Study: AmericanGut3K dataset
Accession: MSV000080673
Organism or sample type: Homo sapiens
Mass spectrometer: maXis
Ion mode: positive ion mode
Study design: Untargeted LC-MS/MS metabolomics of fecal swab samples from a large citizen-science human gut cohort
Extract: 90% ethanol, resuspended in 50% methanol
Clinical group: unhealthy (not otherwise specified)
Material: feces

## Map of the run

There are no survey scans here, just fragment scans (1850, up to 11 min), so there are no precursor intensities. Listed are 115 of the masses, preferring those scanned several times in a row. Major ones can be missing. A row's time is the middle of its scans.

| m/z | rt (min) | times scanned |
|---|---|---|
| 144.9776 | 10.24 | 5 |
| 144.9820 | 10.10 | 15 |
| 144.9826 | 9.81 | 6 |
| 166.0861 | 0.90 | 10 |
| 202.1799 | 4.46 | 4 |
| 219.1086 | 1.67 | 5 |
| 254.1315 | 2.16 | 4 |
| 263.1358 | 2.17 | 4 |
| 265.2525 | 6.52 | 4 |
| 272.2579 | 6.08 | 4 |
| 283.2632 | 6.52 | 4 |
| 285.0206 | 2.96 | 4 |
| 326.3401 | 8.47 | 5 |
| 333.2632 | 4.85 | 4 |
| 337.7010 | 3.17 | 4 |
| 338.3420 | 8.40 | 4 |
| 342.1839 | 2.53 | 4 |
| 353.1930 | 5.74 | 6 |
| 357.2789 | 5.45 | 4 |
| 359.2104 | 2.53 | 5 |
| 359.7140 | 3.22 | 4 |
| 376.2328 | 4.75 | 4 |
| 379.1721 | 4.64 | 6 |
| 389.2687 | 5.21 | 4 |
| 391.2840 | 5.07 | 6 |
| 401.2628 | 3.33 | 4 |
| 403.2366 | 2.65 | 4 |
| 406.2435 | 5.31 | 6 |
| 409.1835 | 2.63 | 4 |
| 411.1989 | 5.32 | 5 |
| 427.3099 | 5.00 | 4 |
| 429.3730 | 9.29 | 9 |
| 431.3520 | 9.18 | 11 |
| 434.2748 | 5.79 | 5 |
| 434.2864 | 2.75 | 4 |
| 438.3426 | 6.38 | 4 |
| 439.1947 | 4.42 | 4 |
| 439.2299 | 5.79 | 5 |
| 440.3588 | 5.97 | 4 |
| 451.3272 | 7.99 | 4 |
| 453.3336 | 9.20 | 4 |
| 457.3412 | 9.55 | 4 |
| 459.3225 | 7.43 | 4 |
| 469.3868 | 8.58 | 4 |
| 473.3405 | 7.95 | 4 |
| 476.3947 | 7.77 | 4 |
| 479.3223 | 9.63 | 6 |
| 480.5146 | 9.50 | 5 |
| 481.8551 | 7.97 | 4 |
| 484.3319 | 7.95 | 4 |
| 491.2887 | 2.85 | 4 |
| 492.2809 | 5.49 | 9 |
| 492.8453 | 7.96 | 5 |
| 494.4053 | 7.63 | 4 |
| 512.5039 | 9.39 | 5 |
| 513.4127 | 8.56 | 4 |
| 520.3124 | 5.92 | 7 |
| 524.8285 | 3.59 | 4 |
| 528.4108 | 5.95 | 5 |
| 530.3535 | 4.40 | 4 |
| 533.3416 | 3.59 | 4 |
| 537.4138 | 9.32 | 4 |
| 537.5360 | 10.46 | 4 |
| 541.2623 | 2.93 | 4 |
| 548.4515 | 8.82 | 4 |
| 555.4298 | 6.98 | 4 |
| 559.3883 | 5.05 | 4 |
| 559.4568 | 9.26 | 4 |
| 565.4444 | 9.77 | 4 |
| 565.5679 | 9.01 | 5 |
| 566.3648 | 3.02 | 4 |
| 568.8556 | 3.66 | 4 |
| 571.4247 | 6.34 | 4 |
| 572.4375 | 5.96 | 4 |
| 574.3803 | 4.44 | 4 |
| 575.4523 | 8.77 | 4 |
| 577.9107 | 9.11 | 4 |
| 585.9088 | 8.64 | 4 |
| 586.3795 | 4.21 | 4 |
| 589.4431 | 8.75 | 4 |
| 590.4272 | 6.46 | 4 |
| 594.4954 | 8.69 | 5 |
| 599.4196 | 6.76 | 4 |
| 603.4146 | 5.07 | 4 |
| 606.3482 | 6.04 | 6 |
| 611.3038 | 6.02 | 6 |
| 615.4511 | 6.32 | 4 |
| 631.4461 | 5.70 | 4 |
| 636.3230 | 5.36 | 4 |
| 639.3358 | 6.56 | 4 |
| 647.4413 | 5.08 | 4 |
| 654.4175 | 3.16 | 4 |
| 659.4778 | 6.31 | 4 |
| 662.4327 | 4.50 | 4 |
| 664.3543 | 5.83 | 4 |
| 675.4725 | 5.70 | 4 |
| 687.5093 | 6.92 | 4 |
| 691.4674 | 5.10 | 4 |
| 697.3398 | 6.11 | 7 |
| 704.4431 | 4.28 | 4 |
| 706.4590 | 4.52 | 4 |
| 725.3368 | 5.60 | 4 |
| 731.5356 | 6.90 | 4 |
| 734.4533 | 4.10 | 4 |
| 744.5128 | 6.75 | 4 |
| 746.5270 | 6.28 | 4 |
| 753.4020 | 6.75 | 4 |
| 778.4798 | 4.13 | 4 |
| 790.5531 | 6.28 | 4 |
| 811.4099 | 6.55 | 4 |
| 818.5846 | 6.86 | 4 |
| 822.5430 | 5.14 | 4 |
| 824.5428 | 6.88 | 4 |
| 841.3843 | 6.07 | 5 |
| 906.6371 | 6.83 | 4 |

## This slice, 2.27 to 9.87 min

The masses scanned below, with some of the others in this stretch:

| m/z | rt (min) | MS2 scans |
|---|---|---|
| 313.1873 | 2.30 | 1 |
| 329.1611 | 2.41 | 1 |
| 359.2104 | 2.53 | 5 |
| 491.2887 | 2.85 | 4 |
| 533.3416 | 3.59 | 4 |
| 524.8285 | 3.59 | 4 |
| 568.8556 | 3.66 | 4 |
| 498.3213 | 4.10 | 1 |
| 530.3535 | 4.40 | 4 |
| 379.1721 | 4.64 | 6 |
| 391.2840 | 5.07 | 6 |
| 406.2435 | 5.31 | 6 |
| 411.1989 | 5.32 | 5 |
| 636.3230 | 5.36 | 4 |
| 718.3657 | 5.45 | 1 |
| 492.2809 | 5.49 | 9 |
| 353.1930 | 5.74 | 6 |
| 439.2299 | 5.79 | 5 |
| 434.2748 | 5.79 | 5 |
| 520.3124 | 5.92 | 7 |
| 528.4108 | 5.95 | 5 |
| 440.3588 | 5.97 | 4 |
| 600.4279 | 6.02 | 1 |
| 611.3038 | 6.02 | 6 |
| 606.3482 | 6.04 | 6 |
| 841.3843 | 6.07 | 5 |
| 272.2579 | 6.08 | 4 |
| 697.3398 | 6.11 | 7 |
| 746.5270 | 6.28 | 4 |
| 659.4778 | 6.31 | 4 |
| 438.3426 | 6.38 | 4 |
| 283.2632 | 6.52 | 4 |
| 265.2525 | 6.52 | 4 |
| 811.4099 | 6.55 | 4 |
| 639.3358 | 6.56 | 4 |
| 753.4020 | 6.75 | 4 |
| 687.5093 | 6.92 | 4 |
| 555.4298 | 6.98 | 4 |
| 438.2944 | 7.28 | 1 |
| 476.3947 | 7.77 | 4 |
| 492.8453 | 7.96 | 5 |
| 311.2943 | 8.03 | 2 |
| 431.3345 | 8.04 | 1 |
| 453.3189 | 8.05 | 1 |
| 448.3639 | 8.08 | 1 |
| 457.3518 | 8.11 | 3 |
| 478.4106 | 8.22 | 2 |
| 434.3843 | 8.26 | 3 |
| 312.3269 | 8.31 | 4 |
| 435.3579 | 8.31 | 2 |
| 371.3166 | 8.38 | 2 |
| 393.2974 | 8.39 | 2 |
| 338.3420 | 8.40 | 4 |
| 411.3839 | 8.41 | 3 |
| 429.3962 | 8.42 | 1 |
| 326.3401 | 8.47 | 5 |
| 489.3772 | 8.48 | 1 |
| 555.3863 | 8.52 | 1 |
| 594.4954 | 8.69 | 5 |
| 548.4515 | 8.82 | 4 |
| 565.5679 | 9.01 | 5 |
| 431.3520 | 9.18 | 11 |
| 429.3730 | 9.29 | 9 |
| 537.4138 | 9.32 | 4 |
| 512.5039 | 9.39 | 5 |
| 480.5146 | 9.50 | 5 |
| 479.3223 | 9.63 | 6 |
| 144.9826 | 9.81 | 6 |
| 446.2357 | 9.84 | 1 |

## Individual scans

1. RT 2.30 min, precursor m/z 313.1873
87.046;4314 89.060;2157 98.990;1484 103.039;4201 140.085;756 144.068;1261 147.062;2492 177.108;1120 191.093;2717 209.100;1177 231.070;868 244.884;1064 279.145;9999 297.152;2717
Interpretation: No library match. No formula scored well. Fragments with one fitting formula: 103.039 C4H7O3+, 89.060 C4H9O2+.

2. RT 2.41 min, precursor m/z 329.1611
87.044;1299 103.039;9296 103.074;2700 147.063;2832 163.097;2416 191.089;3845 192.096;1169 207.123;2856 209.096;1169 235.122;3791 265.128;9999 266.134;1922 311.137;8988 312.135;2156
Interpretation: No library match. No formula scored well. Losses from the precursor: NH3 to 312.135. Fragments with one fitting formula: 103.039 C4H7O3+, 87.044 C4H7O2+.

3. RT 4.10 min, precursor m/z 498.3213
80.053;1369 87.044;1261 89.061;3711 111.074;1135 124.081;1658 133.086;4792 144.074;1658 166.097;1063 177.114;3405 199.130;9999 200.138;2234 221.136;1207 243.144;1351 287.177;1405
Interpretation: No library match. No formula scored well. Fragments with one fitting formula: 89.061 C4H9O2+, 87.044 C4H7O2+.

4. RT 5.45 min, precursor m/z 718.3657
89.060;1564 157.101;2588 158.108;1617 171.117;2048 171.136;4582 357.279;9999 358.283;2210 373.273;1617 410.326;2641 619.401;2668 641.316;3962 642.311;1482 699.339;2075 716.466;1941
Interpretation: Best ion formula, uncertain: C34H56NO15+. This ion alone may not settle the call. Estimated probability 0.59.
Peak formulas, by exact mass:
- 89.060 C4H9O2+
- 157.101 C12H13+
- 171.117 C13H15+
- 357.279 C24H37O2+
- 373.273 C24H37O3+
- 410.326 C24H44NO4+
- 641.316 C32H49O13+ (loss of C2H7NO2)
- 642.311 C31H48NO13+ (loss of C3H8O2)

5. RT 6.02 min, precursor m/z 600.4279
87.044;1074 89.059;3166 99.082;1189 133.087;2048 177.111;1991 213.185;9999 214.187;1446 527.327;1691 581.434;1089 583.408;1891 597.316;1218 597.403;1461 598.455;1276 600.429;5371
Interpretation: Likely formula C29H58O11 ([M+NH4]+, ion C29H62NO11+). A better scan would help confirm this. Estimated probability 0.75.
Structure candidates for C29H58O11 [M+NH4]+, most likely first:
- CCCCCCCCCCC(=O)OCCOCCOCCOCCOCCOCCOCCOCCOCCO (in silico) 13%
- something else 87%
Peak formulas, by exact mass:
- 87.044 C4H7O2+
- 89.059 C4H9O2+
- 213.185 C13H25O2+
- 600.429 C29H62NO11+ (precursor)

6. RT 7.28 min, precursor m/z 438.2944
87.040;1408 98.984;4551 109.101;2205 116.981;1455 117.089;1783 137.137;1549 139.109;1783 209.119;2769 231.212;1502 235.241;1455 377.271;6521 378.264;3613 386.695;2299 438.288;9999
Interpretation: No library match. No formula scored well. Fragments with one fitting formula: 109.101 C8H13+.

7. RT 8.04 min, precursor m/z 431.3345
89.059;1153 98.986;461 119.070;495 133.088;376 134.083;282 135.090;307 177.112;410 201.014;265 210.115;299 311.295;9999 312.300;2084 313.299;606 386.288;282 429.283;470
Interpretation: Likely formula C24H46O6 ([M+H]+, ion C24H47O6+). Estimated probability 0.79.
Structure candidates for C24H46O6 [M+H]+, most likely first:
- 2-[2-(2-octadecanoyloxyethoxy)ethoxy]acetic acid, CCCCCCCCCCCCCCCCCC(=O)OCCOCCOCC(=O)O 48%
- Sorbitan stearate, CCCCCCCCCCCCCCCCCC(=O)OCC(O)C1OCC(O)C1O 5%
- something else 47%
Peak formulas, by exact mass:
- 119.070 C5H11O3+
- 311.295 C20H39O2+

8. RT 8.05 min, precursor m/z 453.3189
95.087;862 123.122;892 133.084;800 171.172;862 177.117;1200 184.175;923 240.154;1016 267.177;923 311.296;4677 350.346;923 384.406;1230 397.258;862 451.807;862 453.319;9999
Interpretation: Elutes with scan 7, and the two masses fit one molecule, C24H46O6, as [M+H]+ there and [M+Na]+ here. From this scan alone: Best ion formula, uncertain: C26H45O6+. A better scan would help confirm this.

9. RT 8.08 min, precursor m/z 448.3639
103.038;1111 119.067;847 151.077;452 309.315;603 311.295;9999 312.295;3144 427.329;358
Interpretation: Appears at about the same time as scan 7, and the two masses fit one molecule, C24H46O6, as [M+H]+ there and [M+NH4]+ here. So this ion is probably C24H50NO6+.
Peak formulas, by exact mass:
- 103.038 C4H7O3+
- 309.315 C21H41O+
- 311.295 C20H39O2+

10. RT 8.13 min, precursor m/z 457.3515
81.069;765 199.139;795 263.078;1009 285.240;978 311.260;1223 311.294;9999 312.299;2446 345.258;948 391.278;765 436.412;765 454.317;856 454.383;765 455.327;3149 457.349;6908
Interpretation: Best ion formula, uncertain: C26H49O6+. A better scan would help confirm this. Estimated probability 0.82.
Peak formulas, by exact mass:
- 81.069 C6H9+
- 285.240 C17H33O3+
- 311.294 C20H39O2+
- 457.349 C26H49O6+ (precursor)

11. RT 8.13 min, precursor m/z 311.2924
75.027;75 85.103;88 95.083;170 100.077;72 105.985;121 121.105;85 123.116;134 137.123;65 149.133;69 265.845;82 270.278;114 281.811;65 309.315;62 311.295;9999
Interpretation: Best ion formula, uncertain: C20H39O2+. A better scan would help confirm this.

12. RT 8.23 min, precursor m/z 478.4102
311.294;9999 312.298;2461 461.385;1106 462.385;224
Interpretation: The ion is C26H56NO6+. Some main peaks are unassigned, so the spectrum may be mixed.

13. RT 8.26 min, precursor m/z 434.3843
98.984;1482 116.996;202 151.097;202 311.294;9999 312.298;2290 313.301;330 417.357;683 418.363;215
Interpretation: The ion is C24H52NO5+. Some main peaks are unassigned, so the spectrum may be mixed.

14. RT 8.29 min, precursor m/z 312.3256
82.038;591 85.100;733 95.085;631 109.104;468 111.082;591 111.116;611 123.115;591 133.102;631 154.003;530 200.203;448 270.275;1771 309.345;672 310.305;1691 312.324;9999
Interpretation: The ion is C20H42NO+. A better scan would help confirm this.

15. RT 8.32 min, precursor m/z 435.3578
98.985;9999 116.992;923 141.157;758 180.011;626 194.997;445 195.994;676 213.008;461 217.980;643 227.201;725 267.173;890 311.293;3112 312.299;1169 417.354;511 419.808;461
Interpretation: Best ion formula, uncertain: C24H52O4P+. A better scan would help confirm this.

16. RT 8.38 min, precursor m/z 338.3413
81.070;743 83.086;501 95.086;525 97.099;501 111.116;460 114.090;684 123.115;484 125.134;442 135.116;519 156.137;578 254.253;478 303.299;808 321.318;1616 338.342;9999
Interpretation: The ion is C22H44NO+.

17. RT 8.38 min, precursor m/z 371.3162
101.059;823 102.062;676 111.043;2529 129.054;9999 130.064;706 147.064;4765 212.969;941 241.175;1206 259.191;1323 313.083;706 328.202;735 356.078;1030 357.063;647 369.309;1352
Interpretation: The ion is C22H43O4+. A better scan would help confirm this. Estimated probability 0.96.
Peak formulas, by exact mass:
- 101.059 C5H9O2+
- 111.043 C6H7O2+
- 129.054 C6H9O3+
- 147.064 C6H11O4+
- 259.191 C14H27O4+

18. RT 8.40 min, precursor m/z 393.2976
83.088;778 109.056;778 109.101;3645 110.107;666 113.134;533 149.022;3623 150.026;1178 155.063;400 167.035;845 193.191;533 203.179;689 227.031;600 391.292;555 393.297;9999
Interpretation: Best ion formula, uncertain: C24H41O4+. A better scan would help confirm this.

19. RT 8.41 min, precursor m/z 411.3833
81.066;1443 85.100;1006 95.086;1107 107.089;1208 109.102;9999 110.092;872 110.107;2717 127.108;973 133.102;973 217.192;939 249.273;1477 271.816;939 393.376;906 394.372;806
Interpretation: The ion is C26H51O3+. A better scan would help confirm this.

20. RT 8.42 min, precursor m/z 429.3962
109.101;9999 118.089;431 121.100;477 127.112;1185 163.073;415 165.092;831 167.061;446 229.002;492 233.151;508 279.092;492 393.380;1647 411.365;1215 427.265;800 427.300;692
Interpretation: Best ion formula, uncertain: C26H53O4+. A better scan would help confirm this. Estimated probability 0.88.
Peak formulas, by exact mass:
- 109.101 C8H13+
- 121.100 C9H13+
- 127.112 C8H15O+

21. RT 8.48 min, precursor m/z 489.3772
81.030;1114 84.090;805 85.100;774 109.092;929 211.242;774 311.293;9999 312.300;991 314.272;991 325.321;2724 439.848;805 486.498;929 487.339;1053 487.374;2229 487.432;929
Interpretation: The ion is C27H53O7+. A better scan would help confirm this. Estimated probability 0.95.
Peak formulas, by exact mass:
- 211.242 C15H31+
- 311.293 C20H39O2+

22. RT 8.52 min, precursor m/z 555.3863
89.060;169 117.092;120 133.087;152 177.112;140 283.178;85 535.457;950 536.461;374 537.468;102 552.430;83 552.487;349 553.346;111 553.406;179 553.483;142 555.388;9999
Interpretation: The ion is C29H56NaO8+. This ion alone may not settle the call.

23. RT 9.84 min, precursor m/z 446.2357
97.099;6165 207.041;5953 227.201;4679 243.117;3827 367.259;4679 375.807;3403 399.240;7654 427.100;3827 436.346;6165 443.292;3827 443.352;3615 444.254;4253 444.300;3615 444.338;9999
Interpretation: Best ion formula, uncertain: C25H36NO4S+.

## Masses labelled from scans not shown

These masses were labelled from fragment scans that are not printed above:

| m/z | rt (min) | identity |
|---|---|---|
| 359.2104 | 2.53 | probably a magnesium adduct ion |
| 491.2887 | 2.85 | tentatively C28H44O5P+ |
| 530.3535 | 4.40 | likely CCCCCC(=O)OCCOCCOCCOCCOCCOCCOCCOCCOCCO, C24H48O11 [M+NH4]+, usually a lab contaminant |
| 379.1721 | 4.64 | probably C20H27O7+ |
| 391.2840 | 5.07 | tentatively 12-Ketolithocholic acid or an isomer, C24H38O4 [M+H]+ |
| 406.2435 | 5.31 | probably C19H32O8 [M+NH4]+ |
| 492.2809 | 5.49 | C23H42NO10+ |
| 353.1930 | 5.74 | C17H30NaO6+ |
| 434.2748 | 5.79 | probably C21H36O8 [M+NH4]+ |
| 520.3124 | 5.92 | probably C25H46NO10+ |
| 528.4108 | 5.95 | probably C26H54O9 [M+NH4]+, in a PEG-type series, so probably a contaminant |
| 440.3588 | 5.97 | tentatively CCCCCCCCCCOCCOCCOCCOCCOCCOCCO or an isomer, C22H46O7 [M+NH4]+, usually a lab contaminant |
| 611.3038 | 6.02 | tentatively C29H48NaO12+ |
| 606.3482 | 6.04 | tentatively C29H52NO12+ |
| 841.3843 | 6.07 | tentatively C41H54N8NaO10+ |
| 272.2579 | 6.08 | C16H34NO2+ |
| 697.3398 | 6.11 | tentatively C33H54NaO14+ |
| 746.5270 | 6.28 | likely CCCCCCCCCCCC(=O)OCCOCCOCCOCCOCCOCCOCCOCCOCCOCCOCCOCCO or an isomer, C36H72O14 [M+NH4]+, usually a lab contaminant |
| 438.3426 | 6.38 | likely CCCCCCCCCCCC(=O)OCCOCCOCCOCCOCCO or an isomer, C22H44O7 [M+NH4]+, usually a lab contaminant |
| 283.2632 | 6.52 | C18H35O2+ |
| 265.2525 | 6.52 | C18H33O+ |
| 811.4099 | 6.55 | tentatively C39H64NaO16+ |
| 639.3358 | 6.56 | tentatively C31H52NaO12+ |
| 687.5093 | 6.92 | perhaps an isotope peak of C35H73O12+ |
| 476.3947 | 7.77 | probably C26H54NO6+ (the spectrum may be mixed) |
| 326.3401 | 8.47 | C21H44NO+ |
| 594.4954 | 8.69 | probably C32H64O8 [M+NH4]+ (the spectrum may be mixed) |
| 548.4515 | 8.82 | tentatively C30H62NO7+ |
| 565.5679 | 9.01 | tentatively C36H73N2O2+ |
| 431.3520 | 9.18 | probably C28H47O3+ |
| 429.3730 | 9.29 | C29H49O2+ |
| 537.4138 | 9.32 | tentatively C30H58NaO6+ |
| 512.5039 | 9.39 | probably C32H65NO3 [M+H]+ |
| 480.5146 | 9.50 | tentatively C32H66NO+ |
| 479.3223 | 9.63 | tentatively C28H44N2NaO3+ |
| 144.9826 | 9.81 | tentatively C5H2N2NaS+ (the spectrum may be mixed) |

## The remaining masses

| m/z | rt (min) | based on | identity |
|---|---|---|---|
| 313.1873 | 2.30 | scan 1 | no label |
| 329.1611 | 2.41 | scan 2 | no label |
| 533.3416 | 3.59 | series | likely a PEG-type polymer or detergent, in a series 44.026 Da apart in neutral mass |
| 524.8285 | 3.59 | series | likely a PEG-type polymer or detergent, in a series 44.026 Da apart in neutral mass |
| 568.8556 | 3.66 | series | likely a PEG-type polymer or detergent, in a series 44.026 Da apart in neutral mass |
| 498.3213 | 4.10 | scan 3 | no label |
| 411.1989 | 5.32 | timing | probably [M+Na]+ of the molecule that gives 406.2435 (C19H32O8) |
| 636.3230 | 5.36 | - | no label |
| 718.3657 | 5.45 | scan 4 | tentatively C34H56NO15+ |
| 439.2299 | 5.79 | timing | probably [M+Na]+ of the molecule that gives 434.2748 (C21H36O8) |
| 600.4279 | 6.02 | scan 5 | probably C29H58O11 [M+NH4]+ |
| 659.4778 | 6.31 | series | likely a PEG-type polymer or detergent, in a series 44.026 Da apart in neutral mass |
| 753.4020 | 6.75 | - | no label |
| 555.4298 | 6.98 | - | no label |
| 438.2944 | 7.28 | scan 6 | no label |
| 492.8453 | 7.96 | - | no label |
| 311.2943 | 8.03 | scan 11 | tentatively C20H39O2+ |
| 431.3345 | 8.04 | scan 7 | probably C24H46O6 [M+H]+ |
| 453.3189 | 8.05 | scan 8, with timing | tentatively C26H45O6+, though it may just be [M+Na]+ of the molecule that gives 431.3345 (C24H46O6) |
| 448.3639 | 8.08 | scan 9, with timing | probably [M+NH4]+ of the molecule that gives 431.3345 (C24H46O6) |
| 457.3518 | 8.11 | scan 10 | tentatively C26H49O6+ |
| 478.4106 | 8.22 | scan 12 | probably C26H56NO6+ (the spectrum may be mixed) |
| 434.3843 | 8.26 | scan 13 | probably C24H52NO5+ (the spectrum may be mixed) |
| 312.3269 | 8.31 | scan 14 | probably C20H42NO+ |
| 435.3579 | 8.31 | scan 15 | tentatively C24H52O4P+ |
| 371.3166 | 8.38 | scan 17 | probably C22H43O4+ |
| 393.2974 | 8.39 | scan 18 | tentatively C24H41O4+ |
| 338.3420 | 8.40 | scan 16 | probably C22H44NO+ |
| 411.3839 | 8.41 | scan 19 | probably C26H51O3+ |
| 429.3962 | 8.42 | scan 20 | tentatively C26H53O4+ |
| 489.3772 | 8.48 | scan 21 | probably C27H53O7+ |
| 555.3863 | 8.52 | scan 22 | probably C29H56NaO8+ |
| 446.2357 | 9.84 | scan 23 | tentatively C25H36NO4S+ |

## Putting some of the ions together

- At 5.31 min, 2 masses probably come from one molecule, C19H32O8: 406.2435 [M+NH4]+ and 411.1989 [M+Na]+.
- At 5.79 min, 2 masses probably come from one molecule, C21H36O8: 434.2748 [M+NH4]+ and 439.2299 [M+Na]+.
- At 8.04 min, 2 masses probably come from one molecule, C24H46O6: 431.3345 [M+H]+ and 448.3639 [M+NH4]+.